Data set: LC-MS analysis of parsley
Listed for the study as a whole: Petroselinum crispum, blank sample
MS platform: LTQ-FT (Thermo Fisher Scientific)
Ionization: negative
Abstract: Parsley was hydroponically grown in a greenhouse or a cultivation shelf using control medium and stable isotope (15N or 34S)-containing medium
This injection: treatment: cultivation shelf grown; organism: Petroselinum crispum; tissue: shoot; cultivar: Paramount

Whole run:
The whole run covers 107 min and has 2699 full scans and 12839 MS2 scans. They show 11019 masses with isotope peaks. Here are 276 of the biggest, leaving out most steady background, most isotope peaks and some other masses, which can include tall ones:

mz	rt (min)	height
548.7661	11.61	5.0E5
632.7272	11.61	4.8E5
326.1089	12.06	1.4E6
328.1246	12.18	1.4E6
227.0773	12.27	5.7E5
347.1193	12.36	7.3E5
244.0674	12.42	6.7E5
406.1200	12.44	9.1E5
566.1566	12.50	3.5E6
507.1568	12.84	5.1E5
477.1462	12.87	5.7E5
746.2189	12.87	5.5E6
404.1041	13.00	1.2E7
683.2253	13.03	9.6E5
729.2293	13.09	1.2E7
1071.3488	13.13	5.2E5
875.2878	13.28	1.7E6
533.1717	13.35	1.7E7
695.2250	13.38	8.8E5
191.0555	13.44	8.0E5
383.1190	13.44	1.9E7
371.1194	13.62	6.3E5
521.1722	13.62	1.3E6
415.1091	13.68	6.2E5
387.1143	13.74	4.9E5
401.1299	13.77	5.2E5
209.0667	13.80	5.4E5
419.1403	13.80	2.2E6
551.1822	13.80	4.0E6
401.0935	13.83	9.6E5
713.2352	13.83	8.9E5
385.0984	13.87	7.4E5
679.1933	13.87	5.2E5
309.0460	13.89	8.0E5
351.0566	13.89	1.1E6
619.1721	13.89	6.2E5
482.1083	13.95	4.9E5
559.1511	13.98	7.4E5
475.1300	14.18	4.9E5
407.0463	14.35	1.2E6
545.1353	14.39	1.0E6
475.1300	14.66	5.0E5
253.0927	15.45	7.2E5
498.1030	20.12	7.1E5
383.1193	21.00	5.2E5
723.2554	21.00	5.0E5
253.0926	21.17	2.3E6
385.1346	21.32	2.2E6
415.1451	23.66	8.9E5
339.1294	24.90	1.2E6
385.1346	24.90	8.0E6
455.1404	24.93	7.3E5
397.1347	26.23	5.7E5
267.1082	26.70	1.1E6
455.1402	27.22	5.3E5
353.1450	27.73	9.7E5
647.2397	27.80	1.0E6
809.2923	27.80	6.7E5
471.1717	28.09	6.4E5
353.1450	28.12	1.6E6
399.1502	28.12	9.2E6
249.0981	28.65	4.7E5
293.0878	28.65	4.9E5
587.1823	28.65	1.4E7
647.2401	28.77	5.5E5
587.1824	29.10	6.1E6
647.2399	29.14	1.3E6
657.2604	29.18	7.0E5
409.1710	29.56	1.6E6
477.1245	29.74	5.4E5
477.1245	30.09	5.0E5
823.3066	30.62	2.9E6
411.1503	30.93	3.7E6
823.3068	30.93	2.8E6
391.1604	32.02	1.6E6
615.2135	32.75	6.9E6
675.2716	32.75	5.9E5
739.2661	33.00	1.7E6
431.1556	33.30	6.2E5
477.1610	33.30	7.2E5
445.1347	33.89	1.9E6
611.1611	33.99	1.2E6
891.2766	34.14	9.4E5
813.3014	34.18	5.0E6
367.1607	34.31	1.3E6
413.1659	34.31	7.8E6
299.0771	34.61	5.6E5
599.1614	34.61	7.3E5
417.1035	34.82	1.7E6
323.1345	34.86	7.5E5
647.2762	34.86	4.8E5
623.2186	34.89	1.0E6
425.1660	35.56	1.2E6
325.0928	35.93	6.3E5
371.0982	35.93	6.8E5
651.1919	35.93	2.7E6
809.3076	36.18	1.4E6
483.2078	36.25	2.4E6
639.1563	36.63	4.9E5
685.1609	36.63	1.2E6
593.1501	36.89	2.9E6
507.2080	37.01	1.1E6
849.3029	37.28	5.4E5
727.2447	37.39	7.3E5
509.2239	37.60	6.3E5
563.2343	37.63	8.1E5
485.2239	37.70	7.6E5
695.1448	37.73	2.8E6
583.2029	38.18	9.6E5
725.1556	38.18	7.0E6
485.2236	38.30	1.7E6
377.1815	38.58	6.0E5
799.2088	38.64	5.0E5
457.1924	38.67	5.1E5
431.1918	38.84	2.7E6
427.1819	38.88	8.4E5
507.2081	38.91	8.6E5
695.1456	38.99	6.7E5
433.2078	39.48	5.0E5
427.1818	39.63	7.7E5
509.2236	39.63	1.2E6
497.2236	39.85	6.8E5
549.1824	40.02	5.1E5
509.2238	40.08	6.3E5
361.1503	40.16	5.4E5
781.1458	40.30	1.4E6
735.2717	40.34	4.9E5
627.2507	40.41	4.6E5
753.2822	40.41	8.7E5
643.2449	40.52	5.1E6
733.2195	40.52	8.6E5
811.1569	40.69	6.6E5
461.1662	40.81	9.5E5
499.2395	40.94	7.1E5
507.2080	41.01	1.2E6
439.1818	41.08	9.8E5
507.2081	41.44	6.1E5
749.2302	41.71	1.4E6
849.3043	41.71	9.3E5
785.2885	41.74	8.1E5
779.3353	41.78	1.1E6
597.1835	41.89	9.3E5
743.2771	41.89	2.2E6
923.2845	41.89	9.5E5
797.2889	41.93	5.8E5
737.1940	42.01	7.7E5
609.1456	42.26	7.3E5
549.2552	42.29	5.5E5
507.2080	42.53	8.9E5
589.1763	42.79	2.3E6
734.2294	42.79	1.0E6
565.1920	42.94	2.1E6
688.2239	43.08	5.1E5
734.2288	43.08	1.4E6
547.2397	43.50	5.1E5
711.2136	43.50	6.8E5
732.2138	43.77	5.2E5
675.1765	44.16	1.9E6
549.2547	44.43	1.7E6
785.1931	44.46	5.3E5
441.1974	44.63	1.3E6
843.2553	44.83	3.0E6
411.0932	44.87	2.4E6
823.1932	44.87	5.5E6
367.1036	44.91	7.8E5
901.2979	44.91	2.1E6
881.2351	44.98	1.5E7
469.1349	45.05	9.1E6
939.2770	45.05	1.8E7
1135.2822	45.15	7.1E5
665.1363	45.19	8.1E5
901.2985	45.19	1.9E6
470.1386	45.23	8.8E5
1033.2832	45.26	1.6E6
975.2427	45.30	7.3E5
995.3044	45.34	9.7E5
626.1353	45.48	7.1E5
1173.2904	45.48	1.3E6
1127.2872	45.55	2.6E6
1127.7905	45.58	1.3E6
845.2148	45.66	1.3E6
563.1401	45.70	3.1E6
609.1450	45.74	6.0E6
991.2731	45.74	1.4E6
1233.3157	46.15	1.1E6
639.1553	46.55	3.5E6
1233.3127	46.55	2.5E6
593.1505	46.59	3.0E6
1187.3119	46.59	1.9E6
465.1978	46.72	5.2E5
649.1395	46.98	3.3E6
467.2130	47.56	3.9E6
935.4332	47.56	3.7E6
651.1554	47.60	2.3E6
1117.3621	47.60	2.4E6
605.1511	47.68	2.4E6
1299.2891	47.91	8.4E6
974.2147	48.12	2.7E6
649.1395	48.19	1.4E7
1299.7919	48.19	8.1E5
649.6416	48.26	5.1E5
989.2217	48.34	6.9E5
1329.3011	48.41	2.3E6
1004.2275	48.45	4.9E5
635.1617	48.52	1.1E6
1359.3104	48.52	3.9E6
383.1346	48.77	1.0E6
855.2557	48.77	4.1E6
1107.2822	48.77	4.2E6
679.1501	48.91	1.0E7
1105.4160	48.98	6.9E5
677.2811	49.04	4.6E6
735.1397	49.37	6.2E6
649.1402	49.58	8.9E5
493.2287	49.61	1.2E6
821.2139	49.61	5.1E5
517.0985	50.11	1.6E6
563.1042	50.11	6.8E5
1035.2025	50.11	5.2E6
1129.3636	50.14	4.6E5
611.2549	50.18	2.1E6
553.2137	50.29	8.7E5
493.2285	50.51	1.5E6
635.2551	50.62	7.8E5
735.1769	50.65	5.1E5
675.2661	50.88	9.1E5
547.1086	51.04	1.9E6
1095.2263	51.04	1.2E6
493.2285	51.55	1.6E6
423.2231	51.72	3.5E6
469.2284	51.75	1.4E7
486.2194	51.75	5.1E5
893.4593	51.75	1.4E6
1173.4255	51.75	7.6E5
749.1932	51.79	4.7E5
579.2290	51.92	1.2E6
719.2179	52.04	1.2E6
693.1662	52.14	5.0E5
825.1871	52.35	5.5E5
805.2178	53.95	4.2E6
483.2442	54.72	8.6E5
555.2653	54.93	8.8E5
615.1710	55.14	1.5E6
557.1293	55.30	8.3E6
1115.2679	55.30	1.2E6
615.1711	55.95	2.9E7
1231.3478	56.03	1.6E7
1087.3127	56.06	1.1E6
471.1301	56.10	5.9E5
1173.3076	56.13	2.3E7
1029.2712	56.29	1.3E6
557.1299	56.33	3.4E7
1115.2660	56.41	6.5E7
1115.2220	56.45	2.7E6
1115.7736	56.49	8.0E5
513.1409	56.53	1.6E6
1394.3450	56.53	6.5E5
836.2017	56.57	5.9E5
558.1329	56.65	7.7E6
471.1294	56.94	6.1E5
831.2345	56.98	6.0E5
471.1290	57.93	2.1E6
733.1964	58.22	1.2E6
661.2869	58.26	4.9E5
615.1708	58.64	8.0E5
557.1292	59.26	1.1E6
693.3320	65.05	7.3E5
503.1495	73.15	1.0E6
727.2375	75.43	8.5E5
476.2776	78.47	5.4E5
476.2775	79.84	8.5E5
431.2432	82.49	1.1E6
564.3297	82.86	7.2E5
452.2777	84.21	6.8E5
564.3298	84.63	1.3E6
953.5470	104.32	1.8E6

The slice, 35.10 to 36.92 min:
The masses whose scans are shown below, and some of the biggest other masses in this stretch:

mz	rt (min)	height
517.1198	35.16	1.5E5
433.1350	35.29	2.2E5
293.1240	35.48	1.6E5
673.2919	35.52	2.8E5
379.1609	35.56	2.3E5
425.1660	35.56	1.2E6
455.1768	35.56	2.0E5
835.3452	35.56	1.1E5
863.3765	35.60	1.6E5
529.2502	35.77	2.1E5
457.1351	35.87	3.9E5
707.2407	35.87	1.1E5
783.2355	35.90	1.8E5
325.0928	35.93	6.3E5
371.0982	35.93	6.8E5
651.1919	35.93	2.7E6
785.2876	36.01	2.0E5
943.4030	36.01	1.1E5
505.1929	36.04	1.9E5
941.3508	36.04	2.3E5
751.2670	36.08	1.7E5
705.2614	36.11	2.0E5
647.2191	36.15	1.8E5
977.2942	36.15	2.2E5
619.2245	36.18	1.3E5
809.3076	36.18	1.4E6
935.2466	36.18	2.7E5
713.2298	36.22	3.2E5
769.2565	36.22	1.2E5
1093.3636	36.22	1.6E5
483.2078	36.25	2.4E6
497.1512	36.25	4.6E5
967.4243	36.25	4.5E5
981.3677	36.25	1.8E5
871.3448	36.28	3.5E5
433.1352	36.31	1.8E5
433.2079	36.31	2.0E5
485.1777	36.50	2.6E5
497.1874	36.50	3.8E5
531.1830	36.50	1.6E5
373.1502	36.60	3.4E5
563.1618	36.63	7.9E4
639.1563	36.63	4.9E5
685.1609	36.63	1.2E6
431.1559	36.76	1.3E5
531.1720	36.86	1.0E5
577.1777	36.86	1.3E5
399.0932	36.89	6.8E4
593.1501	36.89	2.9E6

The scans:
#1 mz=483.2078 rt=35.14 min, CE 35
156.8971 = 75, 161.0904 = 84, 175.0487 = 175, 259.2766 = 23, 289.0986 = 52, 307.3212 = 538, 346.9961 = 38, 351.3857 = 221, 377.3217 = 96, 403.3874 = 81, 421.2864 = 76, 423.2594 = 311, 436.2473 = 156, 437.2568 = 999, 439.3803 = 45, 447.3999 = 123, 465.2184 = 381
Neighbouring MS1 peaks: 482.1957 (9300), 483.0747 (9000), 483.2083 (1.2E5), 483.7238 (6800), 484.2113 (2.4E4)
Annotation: The ion is C20H35O13-. A better scan would help confirm this. Much of the strong signal is not assigned to this ion.

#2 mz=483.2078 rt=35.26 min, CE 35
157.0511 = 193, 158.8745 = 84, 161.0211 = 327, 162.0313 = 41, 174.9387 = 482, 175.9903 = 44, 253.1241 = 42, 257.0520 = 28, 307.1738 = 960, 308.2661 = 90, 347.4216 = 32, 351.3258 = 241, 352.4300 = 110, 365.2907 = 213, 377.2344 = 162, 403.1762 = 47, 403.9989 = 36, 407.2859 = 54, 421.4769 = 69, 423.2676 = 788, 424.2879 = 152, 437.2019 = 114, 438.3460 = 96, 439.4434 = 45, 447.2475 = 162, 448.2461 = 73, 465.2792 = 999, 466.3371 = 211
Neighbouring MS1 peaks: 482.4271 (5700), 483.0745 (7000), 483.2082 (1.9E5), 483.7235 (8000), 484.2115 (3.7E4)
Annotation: The ion is C20H35O13-. A better scan would help confirm this. Much of the strong signal is not assigned to this ion.

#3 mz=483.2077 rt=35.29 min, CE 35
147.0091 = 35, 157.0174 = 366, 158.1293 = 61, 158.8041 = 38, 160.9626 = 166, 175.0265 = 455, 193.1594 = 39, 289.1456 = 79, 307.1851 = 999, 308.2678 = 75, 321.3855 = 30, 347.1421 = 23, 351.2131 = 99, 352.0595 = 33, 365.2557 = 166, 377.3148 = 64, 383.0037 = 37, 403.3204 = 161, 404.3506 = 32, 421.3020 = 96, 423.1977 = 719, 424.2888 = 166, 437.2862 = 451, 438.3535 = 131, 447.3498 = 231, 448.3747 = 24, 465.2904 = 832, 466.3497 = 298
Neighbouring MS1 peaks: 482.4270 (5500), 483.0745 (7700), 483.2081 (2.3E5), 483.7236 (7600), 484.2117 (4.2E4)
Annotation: The ion is C20H35O13-. A better scan would help confirm this. Much of the strong signal is not assigned to this ion.

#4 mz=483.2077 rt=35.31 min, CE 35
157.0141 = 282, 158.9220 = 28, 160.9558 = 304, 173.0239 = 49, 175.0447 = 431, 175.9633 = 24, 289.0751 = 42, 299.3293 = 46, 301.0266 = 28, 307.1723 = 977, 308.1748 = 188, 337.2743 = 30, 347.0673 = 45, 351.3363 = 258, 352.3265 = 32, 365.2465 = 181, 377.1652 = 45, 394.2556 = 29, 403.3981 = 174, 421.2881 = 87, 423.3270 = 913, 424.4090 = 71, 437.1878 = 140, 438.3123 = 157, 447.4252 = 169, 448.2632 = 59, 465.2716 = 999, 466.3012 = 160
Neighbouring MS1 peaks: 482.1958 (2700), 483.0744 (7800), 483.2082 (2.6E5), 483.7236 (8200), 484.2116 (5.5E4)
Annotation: Ion formula probably C20H35O13-. Much of the strong signal is not assigned to this ion.

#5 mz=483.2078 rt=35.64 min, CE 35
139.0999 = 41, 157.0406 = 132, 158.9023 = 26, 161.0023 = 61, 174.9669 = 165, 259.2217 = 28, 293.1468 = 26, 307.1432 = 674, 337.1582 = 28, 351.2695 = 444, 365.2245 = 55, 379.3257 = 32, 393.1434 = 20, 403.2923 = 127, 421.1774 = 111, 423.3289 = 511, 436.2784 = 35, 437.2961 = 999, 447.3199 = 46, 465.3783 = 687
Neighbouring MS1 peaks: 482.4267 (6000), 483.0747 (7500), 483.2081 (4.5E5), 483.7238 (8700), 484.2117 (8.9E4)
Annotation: The ion is C20H35O13-. A better scan would help confirm this. Much of the strong signal is not assigned to this ion.

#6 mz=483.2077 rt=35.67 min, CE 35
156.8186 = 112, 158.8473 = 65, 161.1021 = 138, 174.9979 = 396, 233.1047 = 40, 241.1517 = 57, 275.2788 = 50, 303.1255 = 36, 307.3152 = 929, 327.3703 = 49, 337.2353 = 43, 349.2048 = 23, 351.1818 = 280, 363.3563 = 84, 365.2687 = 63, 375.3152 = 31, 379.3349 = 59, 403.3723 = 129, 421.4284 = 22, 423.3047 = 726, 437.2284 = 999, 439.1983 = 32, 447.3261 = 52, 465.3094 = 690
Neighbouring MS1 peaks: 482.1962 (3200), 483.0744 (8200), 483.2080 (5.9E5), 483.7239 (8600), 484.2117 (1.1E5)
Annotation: The ion is C20H35O13-. A better scan would help confirm this. Much of the strong signal is not assigned to this ion.

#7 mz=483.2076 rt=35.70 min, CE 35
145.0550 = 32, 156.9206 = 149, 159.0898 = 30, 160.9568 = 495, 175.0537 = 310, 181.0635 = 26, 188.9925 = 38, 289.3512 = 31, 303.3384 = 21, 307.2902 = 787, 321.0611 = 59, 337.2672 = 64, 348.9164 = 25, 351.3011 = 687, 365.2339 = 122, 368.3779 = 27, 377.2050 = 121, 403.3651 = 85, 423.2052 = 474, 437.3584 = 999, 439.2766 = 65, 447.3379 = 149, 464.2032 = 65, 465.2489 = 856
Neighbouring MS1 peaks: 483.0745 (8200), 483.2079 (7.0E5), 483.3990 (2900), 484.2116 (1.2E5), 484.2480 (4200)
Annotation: The ion is C20H35O13-. A better scan would help confirm this. Much of the strong signal is not assigned to this ion.

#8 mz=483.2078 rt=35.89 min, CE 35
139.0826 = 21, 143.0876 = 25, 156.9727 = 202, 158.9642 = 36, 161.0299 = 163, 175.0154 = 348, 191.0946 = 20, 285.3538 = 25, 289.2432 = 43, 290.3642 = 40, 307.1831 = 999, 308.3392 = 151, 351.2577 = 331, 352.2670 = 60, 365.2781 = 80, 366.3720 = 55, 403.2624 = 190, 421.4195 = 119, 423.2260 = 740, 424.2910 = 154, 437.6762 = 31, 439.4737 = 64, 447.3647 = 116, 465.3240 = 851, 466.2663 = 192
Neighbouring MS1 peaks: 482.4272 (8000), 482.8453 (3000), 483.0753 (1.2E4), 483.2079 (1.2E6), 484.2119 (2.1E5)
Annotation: Ion formula probably C20H35O13-. Much of the strong signal is not assigned to this ion.

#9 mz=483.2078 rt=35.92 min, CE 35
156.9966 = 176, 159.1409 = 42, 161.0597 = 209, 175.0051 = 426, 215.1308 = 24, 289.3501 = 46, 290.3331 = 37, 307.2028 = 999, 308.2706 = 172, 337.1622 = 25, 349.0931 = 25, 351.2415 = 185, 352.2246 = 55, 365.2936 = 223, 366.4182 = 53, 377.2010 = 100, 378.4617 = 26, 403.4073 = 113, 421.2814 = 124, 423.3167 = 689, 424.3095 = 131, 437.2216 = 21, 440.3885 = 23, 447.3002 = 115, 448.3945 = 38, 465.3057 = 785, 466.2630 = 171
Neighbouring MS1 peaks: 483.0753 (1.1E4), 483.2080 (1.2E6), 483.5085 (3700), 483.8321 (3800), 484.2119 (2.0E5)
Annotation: Ion formula probably C20H35O13-. A better scan would help confirm this. Much of the strong signal is not assigned to this ion.

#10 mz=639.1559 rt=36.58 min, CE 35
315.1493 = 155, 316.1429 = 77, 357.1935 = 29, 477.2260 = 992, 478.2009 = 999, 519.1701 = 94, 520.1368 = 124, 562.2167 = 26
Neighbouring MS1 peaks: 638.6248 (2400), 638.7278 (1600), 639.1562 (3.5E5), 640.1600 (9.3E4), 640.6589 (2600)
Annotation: Ion formula probably C28H31O17-. This ion alone may not settle the call. Much of the strong signal is not assigned to this ion.

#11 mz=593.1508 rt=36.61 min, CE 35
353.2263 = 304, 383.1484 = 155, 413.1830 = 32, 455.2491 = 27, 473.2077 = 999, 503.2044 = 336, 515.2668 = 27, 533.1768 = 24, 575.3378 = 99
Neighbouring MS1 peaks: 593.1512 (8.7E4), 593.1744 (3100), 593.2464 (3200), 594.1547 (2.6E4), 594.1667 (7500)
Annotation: Ion formula probably C27H29O15-. A better scan would help confirm this. Much of the strong signal is not assigned to this ion.

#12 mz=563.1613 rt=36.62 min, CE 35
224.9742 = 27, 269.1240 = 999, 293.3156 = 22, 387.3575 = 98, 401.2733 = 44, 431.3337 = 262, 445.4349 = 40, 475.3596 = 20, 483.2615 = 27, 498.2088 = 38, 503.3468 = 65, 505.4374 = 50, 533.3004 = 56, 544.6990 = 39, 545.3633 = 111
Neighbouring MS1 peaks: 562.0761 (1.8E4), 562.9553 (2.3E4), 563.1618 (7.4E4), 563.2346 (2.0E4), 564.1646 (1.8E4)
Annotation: Tentative formulas, best first: C23H31O16-, score 0.21. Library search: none.

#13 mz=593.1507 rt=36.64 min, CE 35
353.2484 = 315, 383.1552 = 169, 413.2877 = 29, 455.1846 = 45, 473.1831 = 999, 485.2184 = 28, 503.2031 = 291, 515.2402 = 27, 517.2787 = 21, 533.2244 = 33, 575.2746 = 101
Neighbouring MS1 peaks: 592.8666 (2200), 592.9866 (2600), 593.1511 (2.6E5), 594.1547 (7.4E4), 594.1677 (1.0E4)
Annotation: Ion formula probably C27H29O15-. Confidence 0.71.
Structure candidates for C27H30O15 [M-H]-, most likely first:
  11% kaempferol-3-O-rutinoside, CC1OC(OCC2OC(Oc3c(-c4ccc(O)cc4)oc4cc(O)cc(O)c4c3=O)C(O)C(O)C2O)C(O)C(O)C1O
  5% Saponarin, O=c1cc(-c2ccc(O)cc2)oc2cc(OC3OC(CO)C(O)C(O)C3O)c(C3OC(CO)C(O)C(O)C3O)c(O)c12
  3% Kaempferol-7-O-neohesperidoside, CC1OC(OC2C(Oc3cc(O)c4c(=O)c(O)c(-c5ccc(O)cc5)oc4c3)OC(CO)C(O)C2O)C(O)C(O)C1O
  3% Veronicastroside, CC1OC(OC2C(Oc3cc(O)c4c(=O)cc(-c5ccc(O)c(O)c5)oc4c3)OC(CO)C(O)C2O)C(O)C(O)C1O
  78% other

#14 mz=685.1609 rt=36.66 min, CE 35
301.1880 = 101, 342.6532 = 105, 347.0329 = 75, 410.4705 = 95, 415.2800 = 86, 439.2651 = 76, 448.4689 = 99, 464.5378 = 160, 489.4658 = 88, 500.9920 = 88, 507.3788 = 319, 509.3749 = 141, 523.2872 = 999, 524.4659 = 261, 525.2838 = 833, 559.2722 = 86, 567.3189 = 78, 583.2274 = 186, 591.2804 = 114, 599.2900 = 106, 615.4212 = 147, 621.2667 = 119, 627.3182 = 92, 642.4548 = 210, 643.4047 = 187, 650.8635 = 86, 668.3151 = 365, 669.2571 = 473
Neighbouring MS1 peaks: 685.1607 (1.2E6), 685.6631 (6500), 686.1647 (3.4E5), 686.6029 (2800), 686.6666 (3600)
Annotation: Ion formula probably C29H33O19-. A better scan would help confirm this. Much of the strong signal is not assigned to this ion.

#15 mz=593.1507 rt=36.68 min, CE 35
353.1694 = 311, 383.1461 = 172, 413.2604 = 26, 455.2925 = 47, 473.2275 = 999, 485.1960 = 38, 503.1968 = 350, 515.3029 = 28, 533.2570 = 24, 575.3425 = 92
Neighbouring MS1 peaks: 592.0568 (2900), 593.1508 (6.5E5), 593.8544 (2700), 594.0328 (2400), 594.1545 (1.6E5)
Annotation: Ion formula probably C27H29O15-. A better scan would help confirm this. Much of the strong signal is not assigned to this ion.

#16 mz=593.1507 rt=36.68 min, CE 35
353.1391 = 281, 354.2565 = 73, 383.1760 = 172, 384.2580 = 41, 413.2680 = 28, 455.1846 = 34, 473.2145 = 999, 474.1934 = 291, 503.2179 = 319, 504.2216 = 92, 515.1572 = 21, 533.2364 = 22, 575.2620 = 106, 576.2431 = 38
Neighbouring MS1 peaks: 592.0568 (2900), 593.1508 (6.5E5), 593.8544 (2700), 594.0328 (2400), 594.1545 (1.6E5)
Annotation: Ion formula probably C27H29O15-. A better scan would help confirm this. Much of the strong signal is not assigned to this ion.

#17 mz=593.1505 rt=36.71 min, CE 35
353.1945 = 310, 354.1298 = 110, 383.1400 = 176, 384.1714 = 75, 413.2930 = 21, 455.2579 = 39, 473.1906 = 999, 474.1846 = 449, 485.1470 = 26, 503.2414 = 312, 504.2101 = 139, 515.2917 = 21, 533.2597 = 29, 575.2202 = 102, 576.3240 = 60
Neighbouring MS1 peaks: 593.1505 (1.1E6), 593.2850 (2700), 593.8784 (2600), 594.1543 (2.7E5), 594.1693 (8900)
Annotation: Ion formula probably C27H29O15-. A better scan would help confirm this. Much of the strong signal is not assigned to this ion.

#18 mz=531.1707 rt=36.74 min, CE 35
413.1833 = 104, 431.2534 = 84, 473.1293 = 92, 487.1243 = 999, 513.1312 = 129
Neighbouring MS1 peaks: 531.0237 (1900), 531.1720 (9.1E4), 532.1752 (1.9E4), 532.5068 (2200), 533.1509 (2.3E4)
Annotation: Tentative formulas, best first: C31H26F3N2OS-, score 0.32. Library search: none.

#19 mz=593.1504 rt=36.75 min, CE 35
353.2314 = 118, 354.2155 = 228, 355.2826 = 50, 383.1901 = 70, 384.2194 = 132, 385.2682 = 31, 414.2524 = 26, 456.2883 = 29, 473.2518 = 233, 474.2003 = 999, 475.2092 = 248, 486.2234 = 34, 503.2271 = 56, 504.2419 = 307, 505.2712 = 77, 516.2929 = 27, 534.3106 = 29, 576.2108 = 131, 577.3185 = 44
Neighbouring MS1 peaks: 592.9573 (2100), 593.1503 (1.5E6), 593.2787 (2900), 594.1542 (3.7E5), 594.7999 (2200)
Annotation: The ion is C27H29O15-. A better scan would help confirm this. Much of the strong signal is not assigned to this ion.

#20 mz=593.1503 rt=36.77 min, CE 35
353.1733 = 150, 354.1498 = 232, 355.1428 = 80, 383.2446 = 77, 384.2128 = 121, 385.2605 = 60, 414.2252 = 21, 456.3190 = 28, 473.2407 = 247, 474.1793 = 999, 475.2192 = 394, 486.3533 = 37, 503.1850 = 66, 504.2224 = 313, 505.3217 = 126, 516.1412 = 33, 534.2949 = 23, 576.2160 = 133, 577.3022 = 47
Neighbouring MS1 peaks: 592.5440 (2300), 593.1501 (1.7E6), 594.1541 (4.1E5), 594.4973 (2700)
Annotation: The ion is C27H29O15-. A better scan would help confirm this. Much of the strong signal is not assigned to this ion.

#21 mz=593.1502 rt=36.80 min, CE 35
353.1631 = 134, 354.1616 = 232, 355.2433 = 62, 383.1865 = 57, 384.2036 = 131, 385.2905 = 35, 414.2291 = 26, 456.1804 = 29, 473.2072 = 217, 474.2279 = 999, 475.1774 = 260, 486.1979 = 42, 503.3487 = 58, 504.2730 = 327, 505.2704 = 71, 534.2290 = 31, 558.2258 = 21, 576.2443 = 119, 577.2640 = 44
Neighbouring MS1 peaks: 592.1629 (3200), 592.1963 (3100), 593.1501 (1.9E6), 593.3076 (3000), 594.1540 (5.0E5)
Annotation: The ion is C27H29O15-. A better scan would help confirm this. Much of the strong signal is not assigned to this ion.

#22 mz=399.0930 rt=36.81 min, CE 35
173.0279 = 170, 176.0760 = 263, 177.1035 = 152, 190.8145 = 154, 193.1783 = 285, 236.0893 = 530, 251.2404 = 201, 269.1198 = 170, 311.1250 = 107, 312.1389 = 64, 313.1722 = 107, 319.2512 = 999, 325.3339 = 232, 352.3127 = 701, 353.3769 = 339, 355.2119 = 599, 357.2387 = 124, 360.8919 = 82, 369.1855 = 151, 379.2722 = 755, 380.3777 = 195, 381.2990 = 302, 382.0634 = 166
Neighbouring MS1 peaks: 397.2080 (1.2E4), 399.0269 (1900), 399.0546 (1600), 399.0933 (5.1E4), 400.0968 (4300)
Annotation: Ion formula probably C17H19O11-. A better scan would help confirm this. Much of the strong signal is not assigned to this ion.

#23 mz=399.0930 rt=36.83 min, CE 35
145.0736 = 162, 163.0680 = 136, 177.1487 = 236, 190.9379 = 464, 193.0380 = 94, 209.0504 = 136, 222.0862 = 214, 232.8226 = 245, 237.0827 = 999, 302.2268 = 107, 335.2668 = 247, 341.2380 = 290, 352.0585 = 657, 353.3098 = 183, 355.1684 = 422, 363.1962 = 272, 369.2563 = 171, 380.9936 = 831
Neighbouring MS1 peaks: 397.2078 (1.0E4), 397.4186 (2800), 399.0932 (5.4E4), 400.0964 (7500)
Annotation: Ion formula probably C17H19O11-. A better scan would help confirm this. Much of the strong signal is not assigned to this ion.

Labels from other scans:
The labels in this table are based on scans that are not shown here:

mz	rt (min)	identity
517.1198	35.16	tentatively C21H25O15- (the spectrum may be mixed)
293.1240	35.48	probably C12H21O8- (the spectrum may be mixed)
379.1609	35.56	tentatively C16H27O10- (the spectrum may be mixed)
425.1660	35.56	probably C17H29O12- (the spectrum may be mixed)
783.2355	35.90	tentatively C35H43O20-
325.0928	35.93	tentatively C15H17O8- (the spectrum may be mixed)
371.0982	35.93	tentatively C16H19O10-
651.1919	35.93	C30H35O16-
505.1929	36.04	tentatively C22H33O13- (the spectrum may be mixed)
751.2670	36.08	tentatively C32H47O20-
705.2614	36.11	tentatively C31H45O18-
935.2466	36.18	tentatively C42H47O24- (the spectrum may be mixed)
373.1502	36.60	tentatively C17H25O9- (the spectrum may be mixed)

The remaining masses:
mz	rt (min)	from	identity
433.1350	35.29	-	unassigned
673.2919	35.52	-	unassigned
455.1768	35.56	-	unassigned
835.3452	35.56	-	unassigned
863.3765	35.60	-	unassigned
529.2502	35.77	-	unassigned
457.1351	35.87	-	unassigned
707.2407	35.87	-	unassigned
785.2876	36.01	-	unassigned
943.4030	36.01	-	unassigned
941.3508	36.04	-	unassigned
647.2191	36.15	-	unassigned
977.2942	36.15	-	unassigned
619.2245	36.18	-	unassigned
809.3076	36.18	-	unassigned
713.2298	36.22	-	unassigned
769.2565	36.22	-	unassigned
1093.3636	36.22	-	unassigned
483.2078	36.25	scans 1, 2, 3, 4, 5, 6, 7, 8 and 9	probably C20H35O13- (the spectrum may be mixed)
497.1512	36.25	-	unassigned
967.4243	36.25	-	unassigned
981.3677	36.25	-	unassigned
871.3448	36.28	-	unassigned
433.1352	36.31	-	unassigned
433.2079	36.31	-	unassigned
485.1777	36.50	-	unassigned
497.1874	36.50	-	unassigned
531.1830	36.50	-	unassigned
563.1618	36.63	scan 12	unassigned
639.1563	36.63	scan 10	tentatively C28H31O17- (the spectrum may be mixed)
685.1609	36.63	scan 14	tentatively C29H33O19- (the spectrum may be mixed)
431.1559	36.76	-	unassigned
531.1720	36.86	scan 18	unassigned
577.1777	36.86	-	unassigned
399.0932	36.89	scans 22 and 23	tentatively C17H19O11- (the spectrum may be mixed)
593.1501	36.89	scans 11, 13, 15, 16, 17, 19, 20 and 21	tentatively C27H29O15- (the spectrum may be mixed)